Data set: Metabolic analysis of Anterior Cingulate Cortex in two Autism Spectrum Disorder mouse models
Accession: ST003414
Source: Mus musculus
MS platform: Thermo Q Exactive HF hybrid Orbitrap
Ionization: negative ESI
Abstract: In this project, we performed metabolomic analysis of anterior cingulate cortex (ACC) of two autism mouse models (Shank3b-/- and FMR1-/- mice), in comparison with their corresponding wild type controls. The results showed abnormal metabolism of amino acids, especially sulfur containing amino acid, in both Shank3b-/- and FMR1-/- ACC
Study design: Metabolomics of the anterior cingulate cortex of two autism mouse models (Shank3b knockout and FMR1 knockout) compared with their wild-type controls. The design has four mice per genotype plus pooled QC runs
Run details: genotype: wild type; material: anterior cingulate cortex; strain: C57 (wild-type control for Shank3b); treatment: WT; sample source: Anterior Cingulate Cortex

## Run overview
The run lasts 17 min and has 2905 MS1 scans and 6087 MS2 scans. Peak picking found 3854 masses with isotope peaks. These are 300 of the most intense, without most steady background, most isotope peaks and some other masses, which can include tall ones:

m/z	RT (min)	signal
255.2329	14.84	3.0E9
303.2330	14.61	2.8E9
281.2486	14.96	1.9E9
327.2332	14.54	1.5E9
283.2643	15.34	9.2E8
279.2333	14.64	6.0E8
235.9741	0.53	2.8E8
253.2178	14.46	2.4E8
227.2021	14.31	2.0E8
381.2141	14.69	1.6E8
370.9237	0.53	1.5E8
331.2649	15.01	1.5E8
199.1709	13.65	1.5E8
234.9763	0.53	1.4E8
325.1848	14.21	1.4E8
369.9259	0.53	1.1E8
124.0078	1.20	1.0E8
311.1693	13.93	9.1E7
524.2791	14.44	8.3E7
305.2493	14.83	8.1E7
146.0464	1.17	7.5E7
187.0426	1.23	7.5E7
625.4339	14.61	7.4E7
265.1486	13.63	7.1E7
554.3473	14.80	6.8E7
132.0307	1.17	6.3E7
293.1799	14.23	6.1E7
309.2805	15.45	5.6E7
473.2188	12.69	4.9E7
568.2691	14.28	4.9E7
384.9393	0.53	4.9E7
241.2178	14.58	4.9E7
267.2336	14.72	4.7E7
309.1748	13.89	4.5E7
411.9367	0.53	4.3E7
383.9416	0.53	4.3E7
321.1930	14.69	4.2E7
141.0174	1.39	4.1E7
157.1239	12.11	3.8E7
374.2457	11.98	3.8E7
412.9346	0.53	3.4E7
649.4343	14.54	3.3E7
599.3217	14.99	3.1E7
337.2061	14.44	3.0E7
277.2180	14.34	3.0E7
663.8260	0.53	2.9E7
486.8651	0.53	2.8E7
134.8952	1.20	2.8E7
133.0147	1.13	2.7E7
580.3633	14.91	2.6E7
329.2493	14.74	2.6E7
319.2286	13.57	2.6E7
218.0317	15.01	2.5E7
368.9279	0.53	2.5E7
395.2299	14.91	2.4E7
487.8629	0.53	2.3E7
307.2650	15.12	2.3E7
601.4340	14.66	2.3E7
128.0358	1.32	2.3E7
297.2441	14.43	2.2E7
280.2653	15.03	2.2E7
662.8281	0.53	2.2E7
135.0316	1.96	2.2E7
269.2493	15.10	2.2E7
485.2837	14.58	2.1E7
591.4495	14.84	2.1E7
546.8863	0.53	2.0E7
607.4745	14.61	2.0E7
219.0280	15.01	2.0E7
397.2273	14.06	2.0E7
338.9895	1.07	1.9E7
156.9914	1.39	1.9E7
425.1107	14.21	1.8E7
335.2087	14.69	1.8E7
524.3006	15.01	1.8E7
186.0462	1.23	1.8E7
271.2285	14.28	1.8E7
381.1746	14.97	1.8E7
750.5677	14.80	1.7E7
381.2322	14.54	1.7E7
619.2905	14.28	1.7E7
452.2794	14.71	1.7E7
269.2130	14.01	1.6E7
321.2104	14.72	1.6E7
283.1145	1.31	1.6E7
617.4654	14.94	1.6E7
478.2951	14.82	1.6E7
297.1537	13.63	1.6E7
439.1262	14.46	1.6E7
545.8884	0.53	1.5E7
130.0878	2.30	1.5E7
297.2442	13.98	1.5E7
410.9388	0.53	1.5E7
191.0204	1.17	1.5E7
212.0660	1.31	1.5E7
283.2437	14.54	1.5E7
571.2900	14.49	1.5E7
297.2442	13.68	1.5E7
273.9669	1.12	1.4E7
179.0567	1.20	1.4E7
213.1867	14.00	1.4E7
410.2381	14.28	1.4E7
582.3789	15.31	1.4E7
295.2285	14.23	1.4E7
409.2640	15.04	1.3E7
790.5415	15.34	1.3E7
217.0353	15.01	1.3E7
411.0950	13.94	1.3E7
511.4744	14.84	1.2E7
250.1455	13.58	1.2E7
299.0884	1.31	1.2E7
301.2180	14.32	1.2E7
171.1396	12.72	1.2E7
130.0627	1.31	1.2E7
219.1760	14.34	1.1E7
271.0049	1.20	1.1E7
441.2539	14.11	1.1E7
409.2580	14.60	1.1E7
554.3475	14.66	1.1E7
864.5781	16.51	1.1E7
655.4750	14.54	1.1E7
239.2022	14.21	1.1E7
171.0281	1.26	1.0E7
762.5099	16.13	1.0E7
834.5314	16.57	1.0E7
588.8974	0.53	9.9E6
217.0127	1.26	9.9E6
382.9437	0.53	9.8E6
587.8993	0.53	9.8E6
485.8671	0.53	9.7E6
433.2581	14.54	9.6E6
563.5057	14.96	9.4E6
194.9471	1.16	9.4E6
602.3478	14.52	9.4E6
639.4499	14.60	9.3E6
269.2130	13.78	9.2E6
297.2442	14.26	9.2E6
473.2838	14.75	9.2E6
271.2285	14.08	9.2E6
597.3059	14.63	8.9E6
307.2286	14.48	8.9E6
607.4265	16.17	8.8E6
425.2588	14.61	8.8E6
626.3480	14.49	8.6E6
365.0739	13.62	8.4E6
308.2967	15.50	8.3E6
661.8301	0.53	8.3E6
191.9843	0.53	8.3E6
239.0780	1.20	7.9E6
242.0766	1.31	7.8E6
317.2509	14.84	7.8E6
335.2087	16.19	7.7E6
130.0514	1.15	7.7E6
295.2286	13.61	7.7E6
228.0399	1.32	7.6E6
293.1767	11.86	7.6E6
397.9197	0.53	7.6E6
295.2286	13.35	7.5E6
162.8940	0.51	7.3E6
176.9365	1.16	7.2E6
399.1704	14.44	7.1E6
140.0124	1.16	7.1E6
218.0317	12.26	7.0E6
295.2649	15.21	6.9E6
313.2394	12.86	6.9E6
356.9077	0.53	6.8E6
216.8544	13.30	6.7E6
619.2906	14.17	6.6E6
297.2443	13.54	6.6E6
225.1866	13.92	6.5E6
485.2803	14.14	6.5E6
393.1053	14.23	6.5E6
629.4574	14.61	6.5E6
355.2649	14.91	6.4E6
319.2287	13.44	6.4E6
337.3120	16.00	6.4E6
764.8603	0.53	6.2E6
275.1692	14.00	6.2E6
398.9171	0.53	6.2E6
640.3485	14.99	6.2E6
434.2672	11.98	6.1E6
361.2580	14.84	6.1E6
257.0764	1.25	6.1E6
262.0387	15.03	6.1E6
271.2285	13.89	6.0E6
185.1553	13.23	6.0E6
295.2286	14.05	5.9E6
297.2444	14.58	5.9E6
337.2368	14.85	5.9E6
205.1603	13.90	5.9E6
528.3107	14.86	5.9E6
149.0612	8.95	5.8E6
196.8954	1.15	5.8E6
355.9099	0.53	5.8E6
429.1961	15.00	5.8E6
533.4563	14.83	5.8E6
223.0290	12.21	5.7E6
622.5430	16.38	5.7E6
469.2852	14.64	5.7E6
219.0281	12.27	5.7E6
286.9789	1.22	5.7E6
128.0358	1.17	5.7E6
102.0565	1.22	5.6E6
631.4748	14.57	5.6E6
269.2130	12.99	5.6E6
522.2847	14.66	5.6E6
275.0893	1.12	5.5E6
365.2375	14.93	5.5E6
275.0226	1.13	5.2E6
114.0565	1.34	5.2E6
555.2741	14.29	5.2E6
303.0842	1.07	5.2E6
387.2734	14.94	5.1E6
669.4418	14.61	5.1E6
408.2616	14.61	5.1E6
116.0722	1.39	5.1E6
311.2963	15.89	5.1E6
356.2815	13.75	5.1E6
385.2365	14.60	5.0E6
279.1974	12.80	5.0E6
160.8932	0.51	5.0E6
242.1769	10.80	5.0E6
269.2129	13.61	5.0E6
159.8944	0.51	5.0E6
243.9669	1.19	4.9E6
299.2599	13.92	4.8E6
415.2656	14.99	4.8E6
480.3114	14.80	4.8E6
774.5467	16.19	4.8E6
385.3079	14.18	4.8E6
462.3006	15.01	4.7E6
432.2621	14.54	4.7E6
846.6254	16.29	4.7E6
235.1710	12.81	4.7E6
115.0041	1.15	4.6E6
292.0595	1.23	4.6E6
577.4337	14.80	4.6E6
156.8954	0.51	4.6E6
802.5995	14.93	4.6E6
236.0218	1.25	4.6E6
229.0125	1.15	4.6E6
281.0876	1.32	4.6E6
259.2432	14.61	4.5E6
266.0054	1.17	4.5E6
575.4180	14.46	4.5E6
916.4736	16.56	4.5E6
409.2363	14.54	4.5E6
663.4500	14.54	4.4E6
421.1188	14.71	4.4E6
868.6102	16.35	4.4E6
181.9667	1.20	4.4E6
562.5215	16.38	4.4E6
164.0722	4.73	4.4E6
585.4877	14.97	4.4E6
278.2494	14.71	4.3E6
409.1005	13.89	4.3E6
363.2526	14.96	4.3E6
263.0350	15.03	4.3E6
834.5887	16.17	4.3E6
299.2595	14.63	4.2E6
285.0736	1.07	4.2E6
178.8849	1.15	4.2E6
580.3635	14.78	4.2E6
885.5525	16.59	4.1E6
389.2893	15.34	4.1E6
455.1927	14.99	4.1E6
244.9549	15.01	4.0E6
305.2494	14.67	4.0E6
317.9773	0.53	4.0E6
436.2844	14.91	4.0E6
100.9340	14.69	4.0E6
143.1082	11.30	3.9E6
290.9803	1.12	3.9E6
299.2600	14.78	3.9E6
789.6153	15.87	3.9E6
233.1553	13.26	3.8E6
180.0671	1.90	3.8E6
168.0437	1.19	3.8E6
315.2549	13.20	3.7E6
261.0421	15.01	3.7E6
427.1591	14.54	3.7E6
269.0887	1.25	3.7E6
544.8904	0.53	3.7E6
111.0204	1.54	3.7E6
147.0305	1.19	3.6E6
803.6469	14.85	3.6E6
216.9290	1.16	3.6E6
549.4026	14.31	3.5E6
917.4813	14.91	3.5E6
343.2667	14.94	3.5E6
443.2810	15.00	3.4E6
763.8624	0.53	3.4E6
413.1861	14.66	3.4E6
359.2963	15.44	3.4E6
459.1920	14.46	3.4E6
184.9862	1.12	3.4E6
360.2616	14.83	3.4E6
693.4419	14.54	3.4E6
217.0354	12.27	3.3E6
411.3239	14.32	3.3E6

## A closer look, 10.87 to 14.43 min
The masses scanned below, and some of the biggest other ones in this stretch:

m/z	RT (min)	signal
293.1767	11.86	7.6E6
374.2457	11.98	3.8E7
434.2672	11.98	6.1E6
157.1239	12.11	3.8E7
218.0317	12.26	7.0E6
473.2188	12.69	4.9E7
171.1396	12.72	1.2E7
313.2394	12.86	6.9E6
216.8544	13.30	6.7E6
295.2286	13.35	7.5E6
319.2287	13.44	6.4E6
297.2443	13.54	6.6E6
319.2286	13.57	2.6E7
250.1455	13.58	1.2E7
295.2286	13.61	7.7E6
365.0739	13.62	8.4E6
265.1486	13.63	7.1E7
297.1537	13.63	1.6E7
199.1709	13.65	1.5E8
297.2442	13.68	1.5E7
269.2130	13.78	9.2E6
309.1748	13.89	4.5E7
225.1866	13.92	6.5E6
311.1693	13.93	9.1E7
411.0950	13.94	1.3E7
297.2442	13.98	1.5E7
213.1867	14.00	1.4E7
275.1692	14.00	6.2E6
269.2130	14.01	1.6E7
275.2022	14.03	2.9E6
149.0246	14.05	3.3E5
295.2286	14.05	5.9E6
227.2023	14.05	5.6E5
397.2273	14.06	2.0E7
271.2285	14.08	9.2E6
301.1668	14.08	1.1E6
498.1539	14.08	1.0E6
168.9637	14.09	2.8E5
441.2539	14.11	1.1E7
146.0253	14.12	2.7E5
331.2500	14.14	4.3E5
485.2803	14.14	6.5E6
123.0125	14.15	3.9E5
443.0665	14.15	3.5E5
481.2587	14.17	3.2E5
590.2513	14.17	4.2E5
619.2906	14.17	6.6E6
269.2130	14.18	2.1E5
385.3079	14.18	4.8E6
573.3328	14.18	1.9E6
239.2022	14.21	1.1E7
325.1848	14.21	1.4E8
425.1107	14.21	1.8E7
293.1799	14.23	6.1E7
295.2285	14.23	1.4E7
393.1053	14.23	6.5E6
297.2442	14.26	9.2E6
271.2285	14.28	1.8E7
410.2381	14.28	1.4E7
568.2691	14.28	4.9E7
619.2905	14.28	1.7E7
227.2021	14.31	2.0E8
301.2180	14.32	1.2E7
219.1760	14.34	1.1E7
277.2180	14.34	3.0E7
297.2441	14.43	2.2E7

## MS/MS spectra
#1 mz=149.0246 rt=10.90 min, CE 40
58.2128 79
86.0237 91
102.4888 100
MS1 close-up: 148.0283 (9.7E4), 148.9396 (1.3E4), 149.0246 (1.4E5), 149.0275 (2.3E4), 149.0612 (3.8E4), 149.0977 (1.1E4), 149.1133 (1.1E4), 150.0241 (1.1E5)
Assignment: Best ion formula, uncertain: C8H5O3-. A better scan would help confirm this. Much of the strong signal is not assigned to this ion.

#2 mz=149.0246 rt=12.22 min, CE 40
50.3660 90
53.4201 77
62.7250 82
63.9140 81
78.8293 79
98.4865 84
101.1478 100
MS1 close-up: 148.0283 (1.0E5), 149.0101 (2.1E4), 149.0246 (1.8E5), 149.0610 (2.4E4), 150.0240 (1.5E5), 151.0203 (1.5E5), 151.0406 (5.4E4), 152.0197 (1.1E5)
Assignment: Best ion formula, uncertain: C8H5O3-. A better scan would help confirm this. Much of the strong signal is not assigned to this ion.

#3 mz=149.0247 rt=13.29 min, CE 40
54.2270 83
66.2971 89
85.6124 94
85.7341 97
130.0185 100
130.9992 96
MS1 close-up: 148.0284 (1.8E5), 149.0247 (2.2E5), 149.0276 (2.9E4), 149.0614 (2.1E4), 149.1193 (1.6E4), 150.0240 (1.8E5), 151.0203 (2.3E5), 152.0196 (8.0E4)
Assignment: Ion formula C8H5O3-; adduct and structure open. A better scan would help confirm this. Much of the strong signal is not assigned to this ion.

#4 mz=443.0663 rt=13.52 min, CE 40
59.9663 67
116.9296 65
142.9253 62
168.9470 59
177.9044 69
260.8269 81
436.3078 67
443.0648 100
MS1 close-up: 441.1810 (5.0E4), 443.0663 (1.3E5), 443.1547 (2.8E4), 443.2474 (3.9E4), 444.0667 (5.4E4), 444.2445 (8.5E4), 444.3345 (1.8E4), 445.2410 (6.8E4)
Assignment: Likely inorganic or metal-containing ion. Confidence 0.65.

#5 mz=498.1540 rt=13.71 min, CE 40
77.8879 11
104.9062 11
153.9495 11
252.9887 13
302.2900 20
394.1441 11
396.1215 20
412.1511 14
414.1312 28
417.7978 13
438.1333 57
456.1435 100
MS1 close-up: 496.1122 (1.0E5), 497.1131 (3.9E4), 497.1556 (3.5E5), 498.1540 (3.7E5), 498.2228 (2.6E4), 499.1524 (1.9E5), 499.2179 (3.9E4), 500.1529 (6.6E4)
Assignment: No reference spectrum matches. No formula scored well. Losses from the precursor: C2H2O to 456.1435, C2H4O2 to 438.1333.

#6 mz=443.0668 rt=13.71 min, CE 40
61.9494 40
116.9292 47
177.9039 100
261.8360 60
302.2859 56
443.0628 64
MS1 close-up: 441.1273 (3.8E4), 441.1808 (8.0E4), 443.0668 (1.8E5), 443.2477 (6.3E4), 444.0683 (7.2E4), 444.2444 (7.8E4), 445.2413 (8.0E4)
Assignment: Likely inorganic or metal-containing ion. Confidence 0.80.

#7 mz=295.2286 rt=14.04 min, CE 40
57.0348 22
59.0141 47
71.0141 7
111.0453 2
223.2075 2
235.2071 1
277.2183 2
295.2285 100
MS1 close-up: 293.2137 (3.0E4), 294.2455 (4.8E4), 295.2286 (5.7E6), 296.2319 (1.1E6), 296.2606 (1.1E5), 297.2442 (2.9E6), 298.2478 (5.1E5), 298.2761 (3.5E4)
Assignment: Tentatively the lipid FA 18:2;O (C18H32O3, [M-H]-). Confidence 0.63.
Peaks:
  57.0348 = C3H5O-
  59.0141 = C2H3O2-
  71.0141 = C3H3O2-
  223.2075 = C15H27O- (loss of C3H4O2)
  277.2183 = C18H29O2- (loss of H2O)
  295.2285 = C18H31O3- (precursor)

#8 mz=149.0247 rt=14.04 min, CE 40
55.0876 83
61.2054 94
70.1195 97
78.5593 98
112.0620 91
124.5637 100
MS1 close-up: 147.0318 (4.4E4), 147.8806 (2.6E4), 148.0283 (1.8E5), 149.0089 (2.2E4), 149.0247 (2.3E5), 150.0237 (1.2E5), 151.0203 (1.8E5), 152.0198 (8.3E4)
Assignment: Best ion formula, uncertain: C8H5O3-. A better scan would help confirm this. Much of the strong signal is not assigned to this ion.

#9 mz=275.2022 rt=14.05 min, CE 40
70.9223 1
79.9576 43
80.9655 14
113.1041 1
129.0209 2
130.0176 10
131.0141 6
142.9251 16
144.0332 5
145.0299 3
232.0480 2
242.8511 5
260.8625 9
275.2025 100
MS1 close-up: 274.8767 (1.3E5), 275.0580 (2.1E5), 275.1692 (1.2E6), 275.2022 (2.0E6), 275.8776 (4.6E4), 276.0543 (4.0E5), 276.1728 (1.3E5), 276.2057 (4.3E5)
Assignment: Best ion formula, uncertain: C18H27O2-. This ion alone may not settle the call.

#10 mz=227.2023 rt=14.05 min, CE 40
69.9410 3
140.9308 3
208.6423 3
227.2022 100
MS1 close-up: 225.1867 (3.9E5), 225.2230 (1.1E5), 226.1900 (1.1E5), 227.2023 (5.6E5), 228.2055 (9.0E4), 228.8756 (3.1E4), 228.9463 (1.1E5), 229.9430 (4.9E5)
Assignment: Ion formula C14H27O2-; adduct and structure open. A better scan would help confirm this.

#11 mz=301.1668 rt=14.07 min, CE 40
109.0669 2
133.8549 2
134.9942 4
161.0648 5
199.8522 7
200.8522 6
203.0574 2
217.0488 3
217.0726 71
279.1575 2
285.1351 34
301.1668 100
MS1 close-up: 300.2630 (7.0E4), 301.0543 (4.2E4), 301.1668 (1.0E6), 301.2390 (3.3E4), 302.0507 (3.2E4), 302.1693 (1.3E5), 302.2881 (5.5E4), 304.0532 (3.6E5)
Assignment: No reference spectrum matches. Formula candidates: C15H25O6- 0.90. If right, neutral C15H26O6, [M-H]-. Assuming C15H25O6-: fragment formulas: 285.1351 C14H21O6-, 217.0726 C9H13O6-, 134.9942 C3H3O6-.

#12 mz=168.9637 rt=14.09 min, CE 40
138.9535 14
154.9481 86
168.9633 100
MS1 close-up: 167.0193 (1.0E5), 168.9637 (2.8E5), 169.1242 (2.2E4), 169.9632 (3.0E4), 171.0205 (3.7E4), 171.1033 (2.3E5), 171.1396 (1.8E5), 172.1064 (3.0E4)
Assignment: Likely inorganic or metal-containing ion. A better scan would help confirm this. Confidence 0.78.

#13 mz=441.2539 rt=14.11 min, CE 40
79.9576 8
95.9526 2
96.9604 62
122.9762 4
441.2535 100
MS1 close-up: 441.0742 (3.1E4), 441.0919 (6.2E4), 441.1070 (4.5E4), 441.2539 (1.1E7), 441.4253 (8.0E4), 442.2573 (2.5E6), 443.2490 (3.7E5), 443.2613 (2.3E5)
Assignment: Tentatively CCCCCCCCCCCCOCCOCCOCCOCCOS(=O)(=O)O or a related isomer (C20H42O8S, [M-H]-). Confidence 0.59. Class: Organic sulfuric acids and derivatives.
Peaks:
  96.9604 = HO4S-
  122.9762 = C2H3O4S-
  441.2535 = C20H41O8S- (precursor)

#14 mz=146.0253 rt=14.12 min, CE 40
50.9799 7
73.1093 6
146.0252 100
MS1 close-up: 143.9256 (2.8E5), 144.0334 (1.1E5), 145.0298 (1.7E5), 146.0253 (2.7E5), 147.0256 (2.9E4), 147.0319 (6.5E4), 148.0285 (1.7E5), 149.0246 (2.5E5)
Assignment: Best ion formula, uncertain: C8H4NO2-. A better scan would help confirm this.

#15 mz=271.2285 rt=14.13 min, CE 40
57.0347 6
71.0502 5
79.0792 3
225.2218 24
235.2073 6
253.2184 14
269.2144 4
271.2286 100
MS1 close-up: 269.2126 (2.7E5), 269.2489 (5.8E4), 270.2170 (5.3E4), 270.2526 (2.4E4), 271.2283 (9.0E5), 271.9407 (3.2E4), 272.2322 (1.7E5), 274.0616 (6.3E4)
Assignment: Ion formula C16H31O3-; adduct and structure open. Confidence 1.00. Class: Fatty Acyls.
Peaks:
  57.0347 = C3H5O-
  71.0502 = C4H7O-
  235.2073 = C16H27O- (loss of 2 H2O)
  253.2184 = C16H29O2- (loss of H2O)
  271.2286 = C16H31O3- (precursor)

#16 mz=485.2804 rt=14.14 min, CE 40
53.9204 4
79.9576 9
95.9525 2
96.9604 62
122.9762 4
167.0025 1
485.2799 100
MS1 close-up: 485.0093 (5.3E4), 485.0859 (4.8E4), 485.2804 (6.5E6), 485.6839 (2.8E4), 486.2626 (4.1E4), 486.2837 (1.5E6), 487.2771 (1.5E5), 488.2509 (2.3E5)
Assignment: Tentatively C12-alkyl-5-ethoxy-sulfate, CCCCCCCCCCCCOCCOCCOCCOCCOCCOS(=O)(=O)O or a related isomer (C22H46O9S, [M-H]-). Confidence 0.51. Class: Organic sulfuric acids and derivatives.
Peaks:
  96.9604 = HO4S-
  122.9762 = C2H3O4S-
  485.2799 = C22H45O9S- (precursor)

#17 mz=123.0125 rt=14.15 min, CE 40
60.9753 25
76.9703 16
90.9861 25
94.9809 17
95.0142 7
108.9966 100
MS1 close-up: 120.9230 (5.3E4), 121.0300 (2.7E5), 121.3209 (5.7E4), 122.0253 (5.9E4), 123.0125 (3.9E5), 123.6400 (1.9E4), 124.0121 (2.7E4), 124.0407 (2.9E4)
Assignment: Best ion formula, uncertain: C3H7O3S-. Confidence 0.63.
Peaks:
  60.9753 = CHOS- (loss of C2H6O2)
  76.9703 = CHO2S- (loss of C2H6O)
  90.9861 = C2H3O2S- (loss of CH4O)
  94.9809 = CH3O3S- (loss of C2H4)
  108.9966 = C2H5O3S- (loss of CH2)

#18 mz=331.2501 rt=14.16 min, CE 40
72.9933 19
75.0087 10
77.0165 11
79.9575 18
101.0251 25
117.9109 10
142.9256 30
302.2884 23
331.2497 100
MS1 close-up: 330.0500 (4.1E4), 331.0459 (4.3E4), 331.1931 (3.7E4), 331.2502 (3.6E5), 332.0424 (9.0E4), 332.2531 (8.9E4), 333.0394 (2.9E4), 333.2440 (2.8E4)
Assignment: Best ion formula, uncertain: C18H35O5-. A better scan would help confirm this.

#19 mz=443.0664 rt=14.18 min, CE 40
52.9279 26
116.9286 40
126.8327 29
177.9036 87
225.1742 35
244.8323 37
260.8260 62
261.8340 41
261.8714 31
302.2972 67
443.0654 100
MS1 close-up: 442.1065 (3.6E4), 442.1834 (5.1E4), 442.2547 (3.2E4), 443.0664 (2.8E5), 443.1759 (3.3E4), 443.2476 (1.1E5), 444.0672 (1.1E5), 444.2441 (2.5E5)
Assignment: Likely inorganic or metal-containing ion. Confidence 0.65.

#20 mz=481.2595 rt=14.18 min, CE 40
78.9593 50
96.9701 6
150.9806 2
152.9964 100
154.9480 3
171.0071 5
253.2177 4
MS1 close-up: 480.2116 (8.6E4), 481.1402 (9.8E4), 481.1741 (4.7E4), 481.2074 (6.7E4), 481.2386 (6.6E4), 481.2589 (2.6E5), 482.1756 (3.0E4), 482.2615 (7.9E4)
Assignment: Likely the lipid LPG 16:1 (C22H43O9P, [M-H]-). Confidence 0.89. The spectrum may be mixed.
Peaks:
  78.9593 = O3P-
  96.9701 = H2O4P-
  152.9964 = C3H6O5P-
  171.0071 = C3H8O6P-

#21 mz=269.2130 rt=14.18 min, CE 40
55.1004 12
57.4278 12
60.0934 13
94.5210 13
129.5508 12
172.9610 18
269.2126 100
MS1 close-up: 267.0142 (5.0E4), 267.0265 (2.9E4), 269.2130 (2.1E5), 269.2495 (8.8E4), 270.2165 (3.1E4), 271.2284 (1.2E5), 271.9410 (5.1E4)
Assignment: Best ion formula, uncertain: C16H29O3-. A better scan would help confirm this.

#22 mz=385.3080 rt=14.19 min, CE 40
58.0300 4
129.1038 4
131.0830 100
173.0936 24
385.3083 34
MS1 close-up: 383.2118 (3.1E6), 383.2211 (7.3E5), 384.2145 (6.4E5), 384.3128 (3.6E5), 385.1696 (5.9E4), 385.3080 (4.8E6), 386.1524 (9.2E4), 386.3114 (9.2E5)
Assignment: [M-H]- of C21H42N2O4; probably 3-hydroxyhexadecanoyl ornithine, CCCCCCCCCCCCCC(O)CC(=O)NC(CCCN)C(=O)O or a near isomer. Confidence 0.83. Class: Carboxylic acids and derivatives.
Peaks:
  58.0300 = C2H4NO-
  129.1038 = C6H13N2O-
  131.0830 = C5H11N2O2-
  173.0936 = C7H13N2O3-
  385.3083 = C21H41N2O4- (precursor)
Candidates for C21H42N2O4 [M-H]-, with the chance of each:
  3-hydroxyhexadecanoyl ornithine, CCCCCCCCCCCCCC(O)CC(=O)NC(CCCN)C(=O)O (50%)
  other (50%)

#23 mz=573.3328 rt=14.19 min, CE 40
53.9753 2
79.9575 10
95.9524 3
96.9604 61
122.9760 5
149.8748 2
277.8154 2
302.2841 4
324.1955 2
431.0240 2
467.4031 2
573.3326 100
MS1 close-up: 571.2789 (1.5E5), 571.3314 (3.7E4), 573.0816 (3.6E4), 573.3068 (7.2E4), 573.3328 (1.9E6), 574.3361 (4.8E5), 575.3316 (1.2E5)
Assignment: C26H53O11S-; most likely C26H54O11S as [M-H]-. No structure assigned. Confidence 0.83. Class: Organic sulfuric acids and derivatives.
Peaks:
  96.9604 = HO4S-
  122.9760 = C2H3O4S-
  573.3326 = C26H53O11S- (precursor)
Candidates for C26H54O11S [M-H]-, with the chance of each:
  CCCCCCCCCCCCOCCOCCOCCOCCOCCOCCOCCOS(=O)(=O)O (46%)
  other (54%)

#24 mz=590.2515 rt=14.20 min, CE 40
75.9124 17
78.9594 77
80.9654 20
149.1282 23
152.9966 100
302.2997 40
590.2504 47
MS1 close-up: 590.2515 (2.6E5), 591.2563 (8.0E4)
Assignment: Tentatively the lipid LPS 22:6 (C28H44NO9P, [M+Na-2H]-). This ion alone may not settle the call. Confidence 0.50.
Peaks:
  78.9594 = O3P-
  590.2504 = C28H42NNaO9P- (precursor)

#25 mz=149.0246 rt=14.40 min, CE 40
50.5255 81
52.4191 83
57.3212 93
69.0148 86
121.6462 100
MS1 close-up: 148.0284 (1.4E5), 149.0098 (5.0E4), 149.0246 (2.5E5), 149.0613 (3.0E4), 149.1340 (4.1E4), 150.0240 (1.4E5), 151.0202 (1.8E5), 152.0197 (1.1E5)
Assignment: Best ion formula, uncertain: C8H5O3-. A better scan would help confirm this. Much of the strong signal is not assigned to this ion.

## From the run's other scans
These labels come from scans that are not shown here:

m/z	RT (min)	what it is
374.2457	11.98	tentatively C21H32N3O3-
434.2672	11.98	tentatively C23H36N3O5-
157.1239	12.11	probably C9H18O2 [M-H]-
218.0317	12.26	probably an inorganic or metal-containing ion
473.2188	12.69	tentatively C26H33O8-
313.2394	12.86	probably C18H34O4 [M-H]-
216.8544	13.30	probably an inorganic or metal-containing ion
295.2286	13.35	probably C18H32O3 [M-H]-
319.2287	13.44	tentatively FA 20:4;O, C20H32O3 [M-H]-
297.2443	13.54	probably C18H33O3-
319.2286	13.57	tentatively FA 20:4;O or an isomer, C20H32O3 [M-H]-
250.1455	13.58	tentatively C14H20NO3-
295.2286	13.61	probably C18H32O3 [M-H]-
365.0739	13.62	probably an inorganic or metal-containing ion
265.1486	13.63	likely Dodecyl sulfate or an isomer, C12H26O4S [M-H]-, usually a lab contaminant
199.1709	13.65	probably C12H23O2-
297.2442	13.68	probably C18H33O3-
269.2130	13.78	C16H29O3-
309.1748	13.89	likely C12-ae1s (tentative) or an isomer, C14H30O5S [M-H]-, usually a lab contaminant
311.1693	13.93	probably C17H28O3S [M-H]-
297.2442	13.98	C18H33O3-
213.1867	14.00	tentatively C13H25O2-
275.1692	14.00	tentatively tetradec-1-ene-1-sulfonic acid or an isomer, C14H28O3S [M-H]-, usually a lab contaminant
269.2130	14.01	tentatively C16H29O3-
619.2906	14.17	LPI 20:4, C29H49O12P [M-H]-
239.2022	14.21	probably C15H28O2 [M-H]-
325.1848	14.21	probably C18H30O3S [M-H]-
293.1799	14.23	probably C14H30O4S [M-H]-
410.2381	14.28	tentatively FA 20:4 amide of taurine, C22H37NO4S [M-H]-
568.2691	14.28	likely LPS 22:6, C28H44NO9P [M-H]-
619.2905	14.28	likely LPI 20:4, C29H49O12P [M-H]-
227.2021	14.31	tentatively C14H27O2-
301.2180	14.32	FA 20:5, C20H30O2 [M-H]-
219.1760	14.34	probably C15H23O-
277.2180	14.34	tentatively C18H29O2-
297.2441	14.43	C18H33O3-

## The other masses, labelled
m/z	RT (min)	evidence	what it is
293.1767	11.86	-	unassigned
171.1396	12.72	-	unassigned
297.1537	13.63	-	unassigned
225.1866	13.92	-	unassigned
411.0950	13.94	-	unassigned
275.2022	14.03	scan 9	tentatively C18H27O2-
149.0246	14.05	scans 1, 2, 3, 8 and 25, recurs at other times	tentatively C8H5O3- (the spectrum may be mixed) (perhaps background, or a peak's tail)
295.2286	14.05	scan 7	tentatively FA 18:2;O, C18H32O3 [M-H]-
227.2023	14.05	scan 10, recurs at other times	probably C14H27O2- (perhaps background, or a peak's tail)
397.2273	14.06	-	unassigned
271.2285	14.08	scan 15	C16H31O3-
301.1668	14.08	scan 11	unassigned
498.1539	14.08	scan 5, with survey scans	probably an isotope peak of 497.1540
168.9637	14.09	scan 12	probably an inorganic or metal-containing ion
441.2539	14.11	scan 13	tentatively CCCCCCCCCCCCOCCOCCOCCOCCOS(=O)(=O)O or an isomer, C20H42O8S [M-H]-, usually a lab contaminant
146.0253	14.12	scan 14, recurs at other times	tentatively C8H4NO2- (perhaps background, or a peak's tail)
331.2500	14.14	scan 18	tentatively C18H35O5-
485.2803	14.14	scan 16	tentatively C12-alkyl-5-ethoxy-sulfate or an isomer, C22H46O9S [M-H]-, usually a lab contaminant
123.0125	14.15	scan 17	tentatively C3H7O3S-
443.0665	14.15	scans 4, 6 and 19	probably an inorganic or metal-containing ion
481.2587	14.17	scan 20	likely LPG 16:1, C22H43O9P [M-H]- (the spectrum may be mixed)
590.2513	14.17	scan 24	tentatively LPS 22:6, C28H44NO9P [M+Na-2H]-
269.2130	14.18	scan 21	tentatively C16H29O3-
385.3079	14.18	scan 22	likely 3-hydroxyhexadecanoyl ornithine or an isomer, C21H42N2O4 [M-H]-
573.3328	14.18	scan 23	probably C26H54O11S [M-H]-
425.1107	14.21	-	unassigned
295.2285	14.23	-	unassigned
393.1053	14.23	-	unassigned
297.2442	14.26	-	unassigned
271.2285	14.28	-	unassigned